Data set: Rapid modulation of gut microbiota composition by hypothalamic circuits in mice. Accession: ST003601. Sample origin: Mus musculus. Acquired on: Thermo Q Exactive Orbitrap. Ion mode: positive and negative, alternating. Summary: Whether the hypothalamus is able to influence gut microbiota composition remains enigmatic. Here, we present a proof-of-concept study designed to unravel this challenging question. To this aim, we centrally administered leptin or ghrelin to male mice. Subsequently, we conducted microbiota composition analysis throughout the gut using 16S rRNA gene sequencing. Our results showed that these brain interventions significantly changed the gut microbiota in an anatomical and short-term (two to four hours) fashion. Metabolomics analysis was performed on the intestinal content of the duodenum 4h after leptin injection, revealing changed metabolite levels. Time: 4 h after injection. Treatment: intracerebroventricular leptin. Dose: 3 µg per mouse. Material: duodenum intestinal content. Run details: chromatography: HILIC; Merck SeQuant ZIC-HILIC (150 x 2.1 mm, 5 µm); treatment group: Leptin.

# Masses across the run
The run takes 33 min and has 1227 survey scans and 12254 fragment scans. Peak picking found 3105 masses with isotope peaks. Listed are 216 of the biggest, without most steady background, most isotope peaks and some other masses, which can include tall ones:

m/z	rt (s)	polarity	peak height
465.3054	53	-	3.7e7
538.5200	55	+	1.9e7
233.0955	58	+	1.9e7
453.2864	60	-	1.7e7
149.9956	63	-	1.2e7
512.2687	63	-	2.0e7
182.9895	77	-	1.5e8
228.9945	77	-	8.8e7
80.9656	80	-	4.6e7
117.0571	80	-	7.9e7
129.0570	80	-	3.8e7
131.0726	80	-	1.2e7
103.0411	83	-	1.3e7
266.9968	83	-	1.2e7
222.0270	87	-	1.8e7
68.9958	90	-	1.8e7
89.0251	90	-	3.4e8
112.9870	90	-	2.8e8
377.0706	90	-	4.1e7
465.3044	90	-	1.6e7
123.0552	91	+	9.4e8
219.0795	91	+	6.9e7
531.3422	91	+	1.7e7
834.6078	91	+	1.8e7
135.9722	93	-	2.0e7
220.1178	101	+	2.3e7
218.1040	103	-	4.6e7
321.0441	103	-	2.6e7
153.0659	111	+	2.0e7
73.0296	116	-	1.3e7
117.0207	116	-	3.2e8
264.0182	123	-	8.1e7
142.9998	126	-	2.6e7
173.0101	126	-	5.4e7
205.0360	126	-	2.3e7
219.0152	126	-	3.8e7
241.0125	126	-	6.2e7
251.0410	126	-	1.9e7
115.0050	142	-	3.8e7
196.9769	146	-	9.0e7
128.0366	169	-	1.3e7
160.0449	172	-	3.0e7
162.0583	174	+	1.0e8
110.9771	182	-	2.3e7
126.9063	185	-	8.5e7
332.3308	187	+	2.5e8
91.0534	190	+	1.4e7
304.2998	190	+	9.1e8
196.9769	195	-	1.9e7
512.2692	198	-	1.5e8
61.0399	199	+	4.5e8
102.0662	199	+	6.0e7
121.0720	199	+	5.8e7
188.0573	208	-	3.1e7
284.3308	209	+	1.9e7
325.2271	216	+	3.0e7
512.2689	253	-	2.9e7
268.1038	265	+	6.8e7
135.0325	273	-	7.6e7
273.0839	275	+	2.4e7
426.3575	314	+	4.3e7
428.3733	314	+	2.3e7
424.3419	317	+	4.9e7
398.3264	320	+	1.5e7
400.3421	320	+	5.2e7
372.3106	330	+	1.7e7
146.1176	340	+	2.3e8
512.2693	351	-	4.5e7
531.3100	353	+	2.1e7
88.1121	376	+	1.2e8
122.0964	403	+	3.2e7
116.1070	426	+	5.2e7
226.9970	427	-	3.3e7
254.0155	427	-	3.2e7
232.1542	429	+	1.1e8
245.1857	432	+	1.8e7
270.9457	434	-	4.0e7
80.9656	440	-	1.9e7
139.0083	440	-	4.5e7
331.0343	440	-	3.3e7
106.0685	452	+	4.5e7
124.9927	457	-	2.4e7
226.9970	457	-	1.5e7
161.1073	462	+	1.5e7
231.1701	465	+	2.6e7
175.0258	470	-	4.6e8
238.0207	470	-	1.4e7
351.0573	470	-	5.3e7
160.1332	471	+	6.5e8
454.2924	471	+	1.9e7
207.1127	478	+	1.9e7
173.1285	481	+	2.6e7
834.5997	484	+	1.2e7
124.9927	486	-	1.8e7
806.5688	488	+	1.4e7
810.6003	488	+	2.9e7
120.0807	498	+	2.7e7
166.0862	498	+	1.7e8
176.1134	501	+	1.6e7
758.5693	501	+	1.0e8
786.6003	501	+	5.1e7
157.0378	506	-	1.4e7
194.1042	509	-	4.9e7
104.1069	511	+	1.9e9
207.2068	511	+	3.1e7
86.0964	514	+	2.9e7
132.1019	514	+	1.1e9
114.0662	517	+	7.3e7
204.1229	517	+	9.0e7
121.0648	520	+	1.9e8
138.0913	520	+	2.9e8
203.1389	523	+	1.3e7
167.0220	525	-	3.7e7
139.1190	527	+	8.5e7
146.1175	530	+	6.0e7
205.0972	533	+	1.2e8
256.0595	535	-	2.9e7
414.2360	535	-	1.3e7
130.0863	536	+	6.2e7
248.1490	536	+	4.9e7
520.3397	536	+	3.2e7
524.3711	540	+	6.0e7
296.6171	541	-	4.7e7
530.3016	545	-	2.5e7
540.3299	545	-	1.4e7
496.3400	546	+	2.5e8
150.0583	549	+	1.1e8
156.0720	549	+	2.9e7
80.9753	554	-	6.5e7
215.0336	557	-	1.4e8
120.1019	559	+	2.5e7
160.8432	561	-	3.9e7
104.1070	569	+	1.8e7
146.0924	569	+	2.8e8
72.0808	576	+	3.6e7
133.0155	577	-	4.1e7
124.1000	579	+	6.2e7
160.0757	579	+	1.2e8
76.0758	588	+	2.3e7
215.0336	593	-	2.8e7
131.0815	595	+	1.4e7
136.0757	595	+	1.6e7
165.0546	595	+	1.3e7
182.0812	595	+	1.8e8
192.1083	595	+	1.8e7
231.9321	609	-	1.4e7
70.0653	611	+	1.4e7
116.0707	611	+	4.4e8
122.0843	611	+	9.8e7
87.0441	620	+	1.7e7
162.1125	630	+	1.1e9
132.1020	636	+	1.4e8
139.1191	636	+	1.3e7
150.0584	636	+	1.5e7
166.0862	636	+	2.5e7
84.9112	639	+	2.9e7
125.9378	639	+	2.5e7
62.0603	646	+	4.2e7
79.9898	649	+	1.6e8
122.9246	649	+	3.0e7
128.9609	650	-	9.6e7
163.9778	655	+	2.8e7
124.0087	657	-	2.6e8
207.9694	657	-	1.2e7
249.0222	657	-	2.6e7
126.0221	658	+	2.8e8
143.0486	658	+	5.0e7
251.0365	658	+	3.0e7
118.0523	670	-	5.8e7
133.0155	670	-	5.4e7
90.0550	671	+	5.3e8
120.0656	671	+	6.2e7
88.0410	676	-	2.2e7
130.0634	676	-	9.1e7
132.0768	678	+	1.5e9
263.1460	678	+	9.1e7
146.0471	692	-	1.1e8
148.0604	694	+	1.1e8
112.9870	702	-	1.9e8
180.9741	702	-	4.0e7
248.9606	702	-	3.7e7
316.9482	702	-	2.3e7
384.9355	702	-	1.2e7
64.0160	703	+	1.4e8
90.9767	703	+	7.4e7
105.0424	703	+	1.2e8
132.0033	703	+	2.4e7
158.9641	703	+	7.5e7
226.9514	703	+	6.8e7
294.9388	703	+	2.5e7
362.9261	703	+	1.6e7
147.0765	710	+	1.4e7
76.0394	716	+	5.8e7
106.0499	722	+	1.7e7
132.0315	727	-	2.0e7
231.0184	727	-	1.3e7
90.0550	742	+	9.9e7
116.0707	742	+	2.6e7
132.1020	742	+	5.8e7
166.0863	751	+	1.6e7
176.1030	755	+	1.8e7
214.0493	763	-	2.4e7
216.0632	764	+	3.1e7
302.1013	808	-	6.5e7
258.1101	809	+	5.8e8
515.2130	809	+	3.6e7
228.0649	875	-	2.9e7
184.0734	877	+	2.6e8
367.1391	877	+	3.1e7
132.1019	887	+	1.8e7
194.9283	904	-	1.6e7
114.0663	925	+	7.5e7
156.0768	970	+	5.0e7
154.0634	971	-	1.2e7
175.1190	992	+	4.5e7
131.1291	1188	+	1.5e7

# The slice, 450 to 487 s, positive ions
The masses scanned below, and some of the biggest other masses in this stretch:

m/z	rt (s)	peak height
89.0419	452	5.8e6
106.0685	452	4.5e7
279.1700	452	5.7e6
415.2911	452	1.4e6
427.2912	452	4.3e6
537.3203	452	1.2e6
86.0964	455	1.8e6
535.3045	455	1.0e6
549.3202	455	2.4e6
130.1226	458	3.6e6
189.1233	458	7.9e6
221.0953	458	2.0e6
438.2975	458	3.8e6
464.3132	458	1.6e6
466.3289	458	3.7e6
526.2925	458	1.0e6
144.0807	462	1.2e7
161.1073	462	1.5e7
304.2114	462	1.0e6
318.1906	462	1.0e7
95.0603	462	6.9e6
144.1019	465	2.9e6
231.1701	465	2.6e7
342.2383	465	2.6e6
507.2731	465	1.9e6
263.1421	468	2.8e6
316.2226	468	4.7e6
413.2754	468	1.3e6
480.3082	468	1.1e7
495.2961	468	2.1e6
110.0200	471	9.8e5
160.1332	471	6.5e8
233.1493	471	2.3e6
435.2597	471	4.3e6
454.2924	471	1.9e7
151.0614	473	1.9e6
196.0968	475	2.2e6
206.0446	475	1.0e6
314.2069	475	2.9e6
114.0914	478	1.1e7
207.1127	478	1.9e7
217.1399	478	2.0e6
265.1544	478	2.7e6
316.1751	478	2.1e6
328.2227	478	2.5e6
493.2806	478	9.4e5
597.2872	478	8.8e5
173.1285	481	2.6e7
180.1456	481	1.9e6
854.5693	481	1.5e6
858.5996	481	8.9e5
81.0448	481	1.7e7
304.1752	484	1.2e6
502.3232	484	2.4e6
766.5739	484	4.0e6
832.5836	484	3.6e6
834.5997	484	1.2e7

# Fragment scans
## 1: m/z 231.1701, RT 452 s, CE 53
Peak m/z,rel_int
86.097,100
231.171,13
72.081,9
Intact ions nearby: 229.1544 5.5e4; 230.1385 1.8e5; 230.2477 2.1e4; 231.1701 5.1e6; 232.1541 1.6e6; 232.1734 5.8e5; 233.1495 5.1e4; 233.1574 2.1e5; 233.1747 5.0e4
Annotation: [M+H]+ of C11H22N2O3; a weak lead is H-Ile-Val-OH, CCC(C)C(N)C(=O)NC(C(=O)O)C(C)C or something close to it. (p = 0.52)

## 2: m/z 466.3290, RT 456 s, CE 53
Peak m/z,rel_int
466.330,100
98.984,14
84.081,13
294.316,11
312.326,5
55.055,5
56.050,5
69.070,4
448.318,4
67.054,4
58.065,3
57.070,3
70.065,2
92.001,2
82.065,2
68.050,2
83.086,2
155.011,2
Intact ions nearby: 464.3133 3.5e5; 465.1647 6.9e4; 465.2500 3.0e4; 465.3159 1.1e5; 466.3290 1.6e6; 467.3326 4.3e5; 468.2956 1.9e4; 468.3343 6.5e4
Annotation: Likely the lipid LPE O-18:1 (C23H48NO6P, [M+H]+). (p = 0.80)

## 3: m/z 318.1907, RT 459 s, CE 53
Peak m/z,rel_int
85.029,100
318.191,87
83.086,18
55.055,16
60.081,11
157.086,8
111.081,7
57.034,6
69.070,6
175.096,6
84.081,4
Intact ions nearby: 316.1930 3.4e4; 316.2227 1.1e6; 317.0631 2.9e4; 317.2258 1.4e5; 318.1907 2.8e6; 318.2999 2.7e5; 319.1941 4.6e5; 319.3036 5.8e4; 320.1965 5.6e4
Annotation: acylcarnitine; CAR 8:1;O2; C15H27NO6; [M+H]+. The places of the oxygens and of any double bond are not determined.

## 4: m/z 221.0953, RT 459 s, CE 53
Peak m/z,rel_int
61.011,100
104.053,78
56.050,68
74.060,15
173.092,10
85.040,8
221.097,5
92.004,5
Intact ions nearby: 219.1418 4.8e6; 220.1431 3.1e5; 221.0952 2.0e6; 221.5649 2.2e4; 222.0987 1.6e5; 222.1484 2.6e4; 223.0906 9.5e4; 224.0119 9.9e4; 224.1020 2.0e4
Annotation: C8H17N2O3S+; most likely C8H16N2O3S as [M+H]+. No structure assigned. (p = 0.99). Class: Carboxylic acids and derivatives.
Candidates for C8H16N2O3S [M+H]+, with the chance of each: H-Met-Ala-OH, CSCCC(N)C(=O)NC(C)C(=O)O, p=0.43 | Alanyl-methionine, CSCCC(NC(=O)C(C)N)C(=O)O, p=0.21 | none of these, p=0.36

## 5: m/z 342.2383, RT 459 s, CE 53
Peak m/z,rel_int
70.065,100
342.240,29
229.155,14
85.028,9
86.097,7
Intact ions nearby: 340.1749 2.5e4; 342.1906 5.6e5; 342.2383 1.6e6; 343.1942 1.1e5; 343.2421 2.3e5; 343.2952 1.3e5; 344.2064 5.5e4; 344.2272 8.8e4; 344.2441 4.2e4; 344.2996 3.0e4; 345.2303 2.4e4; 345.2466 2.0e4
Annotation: Neutral formula C17H31N3O4 ([M+H]+); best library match diprotin A, SMILES C(NC(=O)C1CCCN1C(=O)C(N)C(C)CC)(C(=O)O)C(C)CC. Regioisomers cannot be ruled out by MS2.

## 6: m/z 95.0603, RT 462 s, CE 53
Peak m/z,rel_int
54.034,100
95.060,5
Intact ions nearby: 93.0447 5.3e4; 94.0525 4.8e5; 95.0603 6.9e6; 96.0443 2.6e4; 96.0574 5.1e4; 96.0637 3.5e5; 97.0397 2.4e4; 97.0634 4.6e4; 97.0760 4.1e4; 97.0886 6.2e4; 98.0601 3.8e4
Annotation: Ion formula C5H7N2+; adduct and structure open. (p = 1.00)

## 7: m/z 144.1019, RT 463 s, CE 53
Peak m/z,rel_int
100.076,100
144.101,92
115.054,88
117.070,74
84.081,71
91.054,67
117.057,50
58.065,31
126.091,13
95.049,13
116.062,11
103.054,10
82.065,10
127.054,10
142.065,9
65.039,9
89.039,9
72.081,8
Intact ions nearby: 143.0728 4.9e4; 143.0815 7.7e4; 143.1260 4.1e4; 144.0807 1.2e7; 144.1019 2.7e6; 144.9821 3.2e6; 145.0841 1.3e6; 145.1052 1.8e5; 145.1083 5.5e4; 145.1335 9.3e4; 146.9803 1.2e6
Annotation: Ion formula C7H14NO2+; adduct and structure open. (p = 0.96)

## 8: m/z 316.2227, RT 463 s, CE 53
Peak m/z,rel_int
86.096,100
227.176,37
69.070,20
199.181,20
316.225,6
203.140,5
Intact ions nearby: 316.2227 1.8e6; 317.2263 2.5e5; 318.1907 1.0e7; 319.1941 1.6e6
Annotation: C15H30N3O4+; most likely C15H29N3O4 as [M+H]+. No structure assigned. (p = 0.98).
Candidates for C15H29N3O4 [M+H]+, with the chance of each: Ile-Ile-Ala, CCC(C)C(N)C(=O)NC(C(=O)NC(C)C(=O)O)C(C)CC, p=0.09 | Leu-Leu-Ala, CC(C)CC(N)C(=O)NC(CC(C)C)C(=O)NC(C)C(=O)O, p=0.06 | Ile-Leu-Ala, CCC(C)C(N)C(=O)NC(CC(C)C)C(=O)NC(C)C(=O)O, p=0.06 | Leu-Ile-Ala, CCC(C)C(NC(=O)C(N)CC(C)C)C(=O)NC(C)C(=O)O, p=0.05 | none of these, p=0.74

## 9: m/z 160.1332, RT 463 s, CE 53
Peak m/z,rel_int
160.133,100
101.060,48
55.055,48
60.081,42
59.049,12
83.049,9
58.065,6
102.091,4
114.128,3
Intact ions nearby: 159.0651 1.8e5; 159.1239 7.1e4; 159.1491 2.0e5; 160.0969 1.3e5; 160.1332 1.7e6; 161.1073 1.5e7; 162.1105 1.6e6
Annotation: Ion formula C8H18NO2+; adduct and structure open. (p = 1.00)

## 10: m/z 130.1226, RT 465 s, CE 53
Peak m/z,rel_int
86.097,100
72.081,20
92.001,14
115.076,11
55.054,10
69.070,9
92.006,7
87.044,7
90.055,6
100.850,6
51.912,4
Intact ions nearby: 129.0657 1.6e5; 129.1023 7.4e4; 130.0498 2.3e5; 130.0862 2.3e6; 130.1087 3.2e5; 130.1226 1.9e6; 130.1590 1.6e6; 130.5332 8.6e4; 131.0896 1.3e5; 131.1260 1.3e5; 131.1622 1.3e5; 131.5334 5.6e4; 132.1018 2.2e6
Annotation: Ion formula C7H16NO+; adduct and structure open. (p = 0.99)

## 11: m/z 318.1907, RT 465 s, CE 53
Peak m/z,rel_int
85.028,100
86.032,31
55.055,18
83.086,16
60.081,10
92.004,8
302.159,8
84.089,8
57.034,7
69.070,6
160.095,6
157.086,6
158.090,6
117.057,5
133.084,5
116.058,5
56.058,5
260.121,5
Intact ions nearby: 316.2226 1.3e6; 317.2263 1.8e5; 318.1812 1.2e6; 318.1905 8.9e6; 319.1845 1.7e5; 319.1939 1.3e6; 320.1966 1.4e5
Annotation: Lipid: CAR 8:1;O2 (C15H27NO6, [M+H]+). Only the carbons, unsaturation and extra oxygens of the chain are known.

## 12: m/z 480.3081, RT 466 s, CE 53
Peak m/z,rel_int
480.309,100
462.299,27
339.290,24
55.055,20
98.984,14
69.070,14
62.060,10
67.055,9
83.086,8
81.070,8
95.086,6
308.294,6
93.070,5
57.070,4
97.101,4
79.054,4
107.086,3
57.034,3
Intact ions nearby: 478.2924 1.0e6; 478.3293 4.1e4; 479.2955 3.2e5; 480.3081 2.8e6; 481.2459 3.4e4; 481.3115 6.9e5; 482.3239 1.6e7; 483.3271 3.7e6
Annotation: LPE 18:1, C23H46NO7P, [M+H]+; lysophosphatidylethanolamine by its class-specific fragments. The chain is known only by its carbons and double bonds.

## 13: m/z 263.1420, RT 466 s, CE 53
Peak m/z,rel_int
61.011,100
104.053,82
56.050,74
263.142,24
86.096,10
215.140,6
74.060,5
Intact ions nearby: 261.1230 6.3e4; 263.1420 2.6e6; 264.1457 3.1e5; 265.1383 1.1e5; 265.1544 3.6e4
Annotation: C11H23N2O3S+; most likely C11H22N2O3S as [M+H]+. No structure assigned. (p = 1.00).
Candidates for C11H22N2O3S [M+H]+, with the chance of each: methionylisoleucine, CCC(C)C(NC(=O)C(N)CCSC)C(=O)O, p=0.42 | Met-Leu, CSCCC(N)C(=O)NC(CC(C)C)C(=O)O, p=0.17 | none of these, p=0.41

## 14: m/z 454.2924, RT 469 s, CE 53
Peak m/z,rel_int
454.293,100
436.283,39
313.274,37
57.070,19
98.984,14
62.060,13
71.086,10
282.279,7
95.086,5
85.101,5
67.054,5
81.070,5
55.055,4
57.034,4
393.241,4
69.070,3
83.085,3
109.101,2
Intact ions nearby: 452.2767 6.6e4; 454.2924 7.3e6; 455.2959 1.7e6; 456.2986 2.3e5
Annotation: Lipid: LPE 16:0 (C21H44NO7P, [M+H]+).

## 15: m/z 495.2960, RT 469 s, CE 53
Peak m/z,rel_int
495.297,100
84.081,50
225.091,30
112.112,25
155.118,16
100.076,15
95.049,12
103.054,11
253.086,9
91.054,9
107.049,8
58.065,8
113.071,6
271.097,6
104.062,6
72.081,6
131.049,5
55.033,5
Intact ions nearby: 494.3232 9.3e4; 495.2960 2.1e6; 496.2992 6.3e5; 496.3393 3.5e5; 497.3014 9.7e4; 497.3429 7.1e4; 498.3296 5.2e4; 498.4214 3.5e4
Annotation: C28H39N4O4+; most likely C28H38N4O4 as [M+H]+. No structure assigned. (p = 0.96).
Candidates for C28H38N4O4 [M+H]+, with the chance of each: O=C1CC2NCCCNCCCCN(CCCN1)C(=O)CCc1ccc(O)c(c1)Oc1ccc2cc1 (in silico), p=0.12 | none of these, p=0.88

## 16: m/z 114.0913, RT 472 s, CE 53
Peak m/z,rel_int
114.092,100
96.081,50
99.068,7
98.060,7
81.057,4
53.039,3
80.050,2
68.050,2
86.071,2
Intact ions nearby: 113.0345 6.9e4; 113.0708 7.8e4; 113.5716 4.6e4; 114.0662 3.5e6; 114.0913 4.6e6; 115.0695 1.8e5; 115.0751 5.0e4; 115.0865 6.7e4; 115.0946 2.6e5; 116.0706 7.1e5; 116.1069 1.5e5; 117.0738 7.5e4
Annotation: C6H12NO+; most likely C6H11NO as [M+H]+. No structure assigned. (p = 0.98)

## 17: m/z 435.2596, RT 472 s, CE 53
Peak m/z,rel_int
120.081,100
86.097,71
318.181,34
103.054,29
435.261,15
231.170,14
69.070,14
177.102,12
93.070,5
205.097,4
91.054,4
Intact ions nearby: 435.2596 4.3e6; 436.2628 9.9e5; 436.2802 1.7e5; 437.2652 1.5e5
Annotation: C22H35N4O5+; most likely C22H34N4O5 as [M+H]+. No structure assigned. (p = 0.99).
Candidates for C22H34N4O5 [M+H]+, with the chance of each: CCC(C)C(NC(=O)CNC(=O)C(N)Cc1ccccc1)C(=O)NC(C(=O)O)C(C)C (in silico), p=0.06 | CCC(C)C(NC(=O)C(Cc1ccccc1)NC(=O)CN)C(=O)NC(C(=O)O)C(C)C (in silico), p=0.05 | none of these, p=0.89

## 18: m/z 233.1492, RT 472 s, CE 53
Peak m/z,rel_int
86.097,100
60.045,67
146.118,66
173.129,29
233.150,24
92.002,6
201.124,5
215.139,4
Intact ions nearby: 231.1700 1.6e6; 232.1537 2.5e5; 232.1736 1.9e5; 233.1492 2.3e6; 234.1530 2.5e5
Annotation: C10H21N2O4+; most likely C10H20N2O4 as [M+H]+. No structure assigned. (p = 0.99).
Candidates for C10H20N2O4 [M+H]+, with the chance of each: CCC(C)C(NC(=O)C(N)CO)C(=O)OC (in silico), p=0.12 | none of these, p=0.88

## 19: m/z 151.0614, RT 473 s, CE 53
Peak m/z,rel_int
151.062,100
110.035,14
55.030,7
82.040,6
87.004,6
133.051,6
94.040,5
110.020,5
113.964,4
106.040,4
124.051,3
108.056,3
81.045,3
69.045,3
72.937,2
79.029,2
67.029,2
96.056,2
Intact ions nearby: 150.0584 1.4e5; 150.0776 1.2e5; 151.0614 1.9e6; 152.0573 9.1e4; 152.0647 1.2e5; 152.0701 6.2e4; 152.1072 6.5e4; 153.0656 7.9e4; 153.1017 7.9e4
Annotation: Ion formula C6H7N4O+; adduct and structure open. (p = 1.00) Class: Imidazopyrimidines.

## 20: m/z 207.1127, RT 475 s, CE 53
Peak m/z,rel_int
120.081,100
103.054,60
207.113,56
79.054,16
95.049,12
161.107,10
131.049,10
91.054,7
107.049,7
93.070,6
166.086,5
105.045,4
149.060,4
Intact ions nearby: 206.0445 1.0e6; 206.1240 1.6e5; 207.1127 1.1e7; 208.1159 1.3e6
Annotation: C11H15N2O2+; most likely C11H14N2O2 as [M+H]+. No structure assigned. (p = 1.00).
Candidates for C11H14N2O2 [M+H]+, with the chance of each: CC(N)=NC(Cc1ccccc1)C(=O)O (in silico), p=0.17 | none of these, p=0.83

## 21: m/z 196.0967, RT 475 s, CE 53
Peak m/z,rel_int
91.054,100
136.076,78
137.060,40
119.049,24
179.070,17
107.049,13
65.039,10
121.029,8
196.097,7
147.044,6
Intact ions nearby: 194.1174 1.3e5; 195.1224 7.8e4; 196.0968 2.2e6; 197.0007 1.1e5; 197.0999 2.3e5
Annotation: C10H13NO3, seen as [M+H]+. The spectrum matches Tyrosine methyl ester, C(c1ccc(O)cc1)C(N)C(=O)OC (MSI level 2).

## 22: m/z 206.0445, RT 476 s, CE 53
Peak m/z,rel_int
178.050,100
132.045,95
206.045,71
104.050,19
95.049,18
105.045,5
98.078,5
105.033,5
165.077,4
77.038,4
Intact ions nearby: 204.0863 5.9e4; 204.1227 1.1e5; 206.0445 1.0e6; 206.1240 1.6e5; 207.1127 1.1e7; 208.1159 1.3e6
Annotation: Putatively xanthurenic acid (C10H7NO4, [M+H]+): O=C(O)c1cc(=O)c2cccc(O)c2[nH]1 Stereochemistry is not determined.

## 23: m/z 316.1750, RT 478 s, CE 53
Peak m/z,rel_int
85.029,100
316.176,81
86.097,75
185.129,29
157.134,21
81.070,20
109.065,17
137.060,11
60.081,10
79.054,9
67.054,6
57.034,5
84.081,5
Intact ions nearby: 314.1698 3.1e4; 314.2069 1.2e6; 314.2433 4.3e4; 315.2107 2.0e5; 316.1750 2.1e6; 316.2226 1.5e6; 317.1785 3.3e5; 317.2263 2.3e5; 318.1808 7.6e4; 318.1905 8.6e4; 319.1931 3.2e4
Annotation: Fragments are those of a acylcarnitine. Mass fits CAR 8:2;O2, C15H25NO6, as [M+H]+.

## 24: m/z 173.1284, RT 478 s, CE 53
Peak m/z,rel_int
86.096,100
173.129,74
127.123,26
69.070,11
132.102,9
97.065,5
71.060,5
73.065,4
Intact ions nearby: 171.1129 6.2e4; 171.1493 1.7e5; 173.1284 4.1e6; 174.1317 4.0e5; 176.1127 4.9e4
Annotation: C8H17N2O2+; most likely C8H16N2O2 as [M+H]+. No structure assigned. (p = 0.99). Class: Carboxylic acids and derivatives.
Candidates for C8H16N2O2 [M+H]+, with the chance of each: CC(N)=NC(CC(C)C)C(=O)O (in silico), p=0.13 | none of these, p=0.87

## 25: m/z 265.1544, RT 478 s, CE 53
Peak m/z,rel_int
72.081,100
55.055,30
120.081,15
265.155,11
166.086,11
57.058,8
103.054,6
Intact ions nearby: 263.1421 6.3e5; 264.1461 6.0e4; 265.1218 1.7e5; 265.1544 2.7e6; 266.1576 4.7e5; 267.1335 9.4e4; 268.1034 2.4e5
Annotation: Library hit: Valylphenylalanine; C14H20N2O3; [M+H]+; CC(C)C(N)C(=O)NC(Cc1ccccc1)C(=O)O.

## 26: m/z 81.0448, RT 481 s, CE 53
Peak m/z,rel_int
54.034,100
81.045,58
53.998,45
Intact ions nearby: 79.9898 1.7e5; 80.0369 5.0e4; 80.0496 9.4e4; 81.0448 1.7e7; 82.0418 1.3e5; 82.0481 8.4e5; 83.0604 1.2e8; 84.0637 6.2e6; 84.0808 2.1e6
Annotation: C4H5N2+; most likely C4H4N2 as [M+H]+. No structure assigned. (p = 0.90)

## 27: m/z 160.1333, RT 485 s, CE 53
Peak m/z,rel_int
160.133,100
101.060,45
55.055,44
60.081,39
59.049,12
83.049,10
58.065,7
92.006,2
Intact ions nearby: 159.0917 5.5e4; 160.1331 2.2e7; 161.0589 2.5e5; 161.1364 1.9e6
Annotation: Ion formula C8H18NO2+; adduct and structure open. (p = 1.00)

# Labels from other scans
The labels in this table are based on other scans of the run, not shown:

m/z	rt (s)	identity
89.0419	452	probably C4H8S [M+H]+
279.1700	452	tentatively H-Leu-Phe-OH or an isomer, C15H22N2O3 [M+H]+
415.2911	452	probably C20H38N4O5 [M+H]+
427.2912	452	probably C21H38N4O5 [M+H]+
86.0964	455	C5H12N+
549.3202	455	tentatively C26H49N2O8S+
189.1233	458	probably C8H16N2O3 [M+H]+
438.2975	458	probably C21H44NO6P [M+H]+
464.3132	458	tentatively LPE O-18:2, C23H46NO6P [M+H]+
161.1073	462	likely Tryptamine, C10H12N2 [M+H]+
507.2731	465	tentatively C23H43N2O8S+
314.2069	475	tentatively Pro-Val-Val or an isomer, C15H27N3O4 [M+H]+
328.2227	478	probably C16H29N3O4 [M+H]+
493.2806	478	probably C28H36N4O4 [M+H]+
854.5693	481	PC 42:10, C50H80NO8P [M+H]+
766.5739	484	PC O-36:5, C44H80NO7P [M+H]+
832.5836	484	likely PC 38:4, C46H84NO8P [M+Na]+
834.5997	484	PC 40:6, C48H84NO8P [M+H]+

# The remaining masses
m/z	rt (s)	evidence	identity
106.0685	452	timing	probably [M+NH4]+ of the molecule that gives 89.0419 (C4H8S)
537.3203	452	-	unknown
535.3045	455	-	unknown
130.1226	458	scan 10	C7H16NO+
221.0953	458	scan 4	probably C8H16N2O3S [M+H]+
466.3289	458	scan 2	likely LPE O-18:1, C23H48NO6P [M+H]+
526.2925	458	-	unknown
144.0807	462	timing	probably [M+H-NH3]+ of the molecule that gives 161.1073 (likely Tryptamine)
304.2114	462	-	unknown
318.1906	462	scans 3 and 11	CAR 8:1;O2, C15H27NO6 [M+H]+
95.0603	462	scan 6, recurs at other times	C5H7N2+ (perhaps background, or a peak's tail)
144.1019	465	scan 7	C7H14NO2+
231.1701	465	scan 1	tentatively H-Ile-Val-OH or an isomer, C11H22N2O3 [M+H]+
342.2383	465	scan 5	putatively diprotin A or an isomer, C17H31N3O4 [M+H]+
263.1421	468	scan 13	probably C11H22N2O3S [M+H]+
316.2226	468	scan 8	probably C15H29N3O4 [M+H]+
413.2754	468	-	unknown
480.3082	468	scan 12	LPE 18:1, C23H46NO7P [M+H]+
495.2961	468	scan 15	probably C28H38N4O4 [M+H]+
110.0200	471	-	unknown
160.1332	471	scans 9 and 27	C8H18NO2+
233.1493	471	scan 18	probably C10H20N2O4 [M+H]+
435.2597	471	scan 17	probably C22H34N4O5 [M+H]+
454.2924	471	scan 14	LPE 16:0, C21H44NO7P [M+H]+
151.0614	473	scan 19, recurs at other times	C6H7N4O+ (perhaps background, or a peak's tail)
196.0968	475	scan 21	putatively Tyrosine methyl ester, C10H13NO3 [M+H]+
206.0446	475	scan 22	putatively xanthurenic acid, C10H7NO4 [M+H]+
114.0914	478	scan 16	probably C6H11NO [M+H]+
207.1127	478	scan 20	probably C11H14N2O2 [M+H]+
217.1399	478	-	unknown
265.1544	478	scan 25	putatively Valylphenylalanine, C14H20N2O3 [M+H]+
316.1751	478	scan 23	CAR 8:2;O2, C15H25NO6 [M+H]+
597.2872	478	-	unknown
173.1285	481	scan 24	probably C8H16N2O2 [M+H]+
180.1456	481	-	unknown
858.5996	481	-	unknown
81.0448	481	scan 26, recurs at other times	probably C4H4N2 [M+H]+ (perhaps background, or a peak's tail)
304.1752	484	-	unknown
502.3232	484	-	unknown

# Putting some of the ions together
- At 452 s, 2 masses probably come from one molecule, C4H8S: 89.0419 [M+H]+ and 106.0685 [M+NH4]+.
- At 462 s, 2 masses probably come from one molecule, likely Tryptamine (C10H12N2): 161.1073 [M+H]+ and 144.0807 [M+H-NH3]+.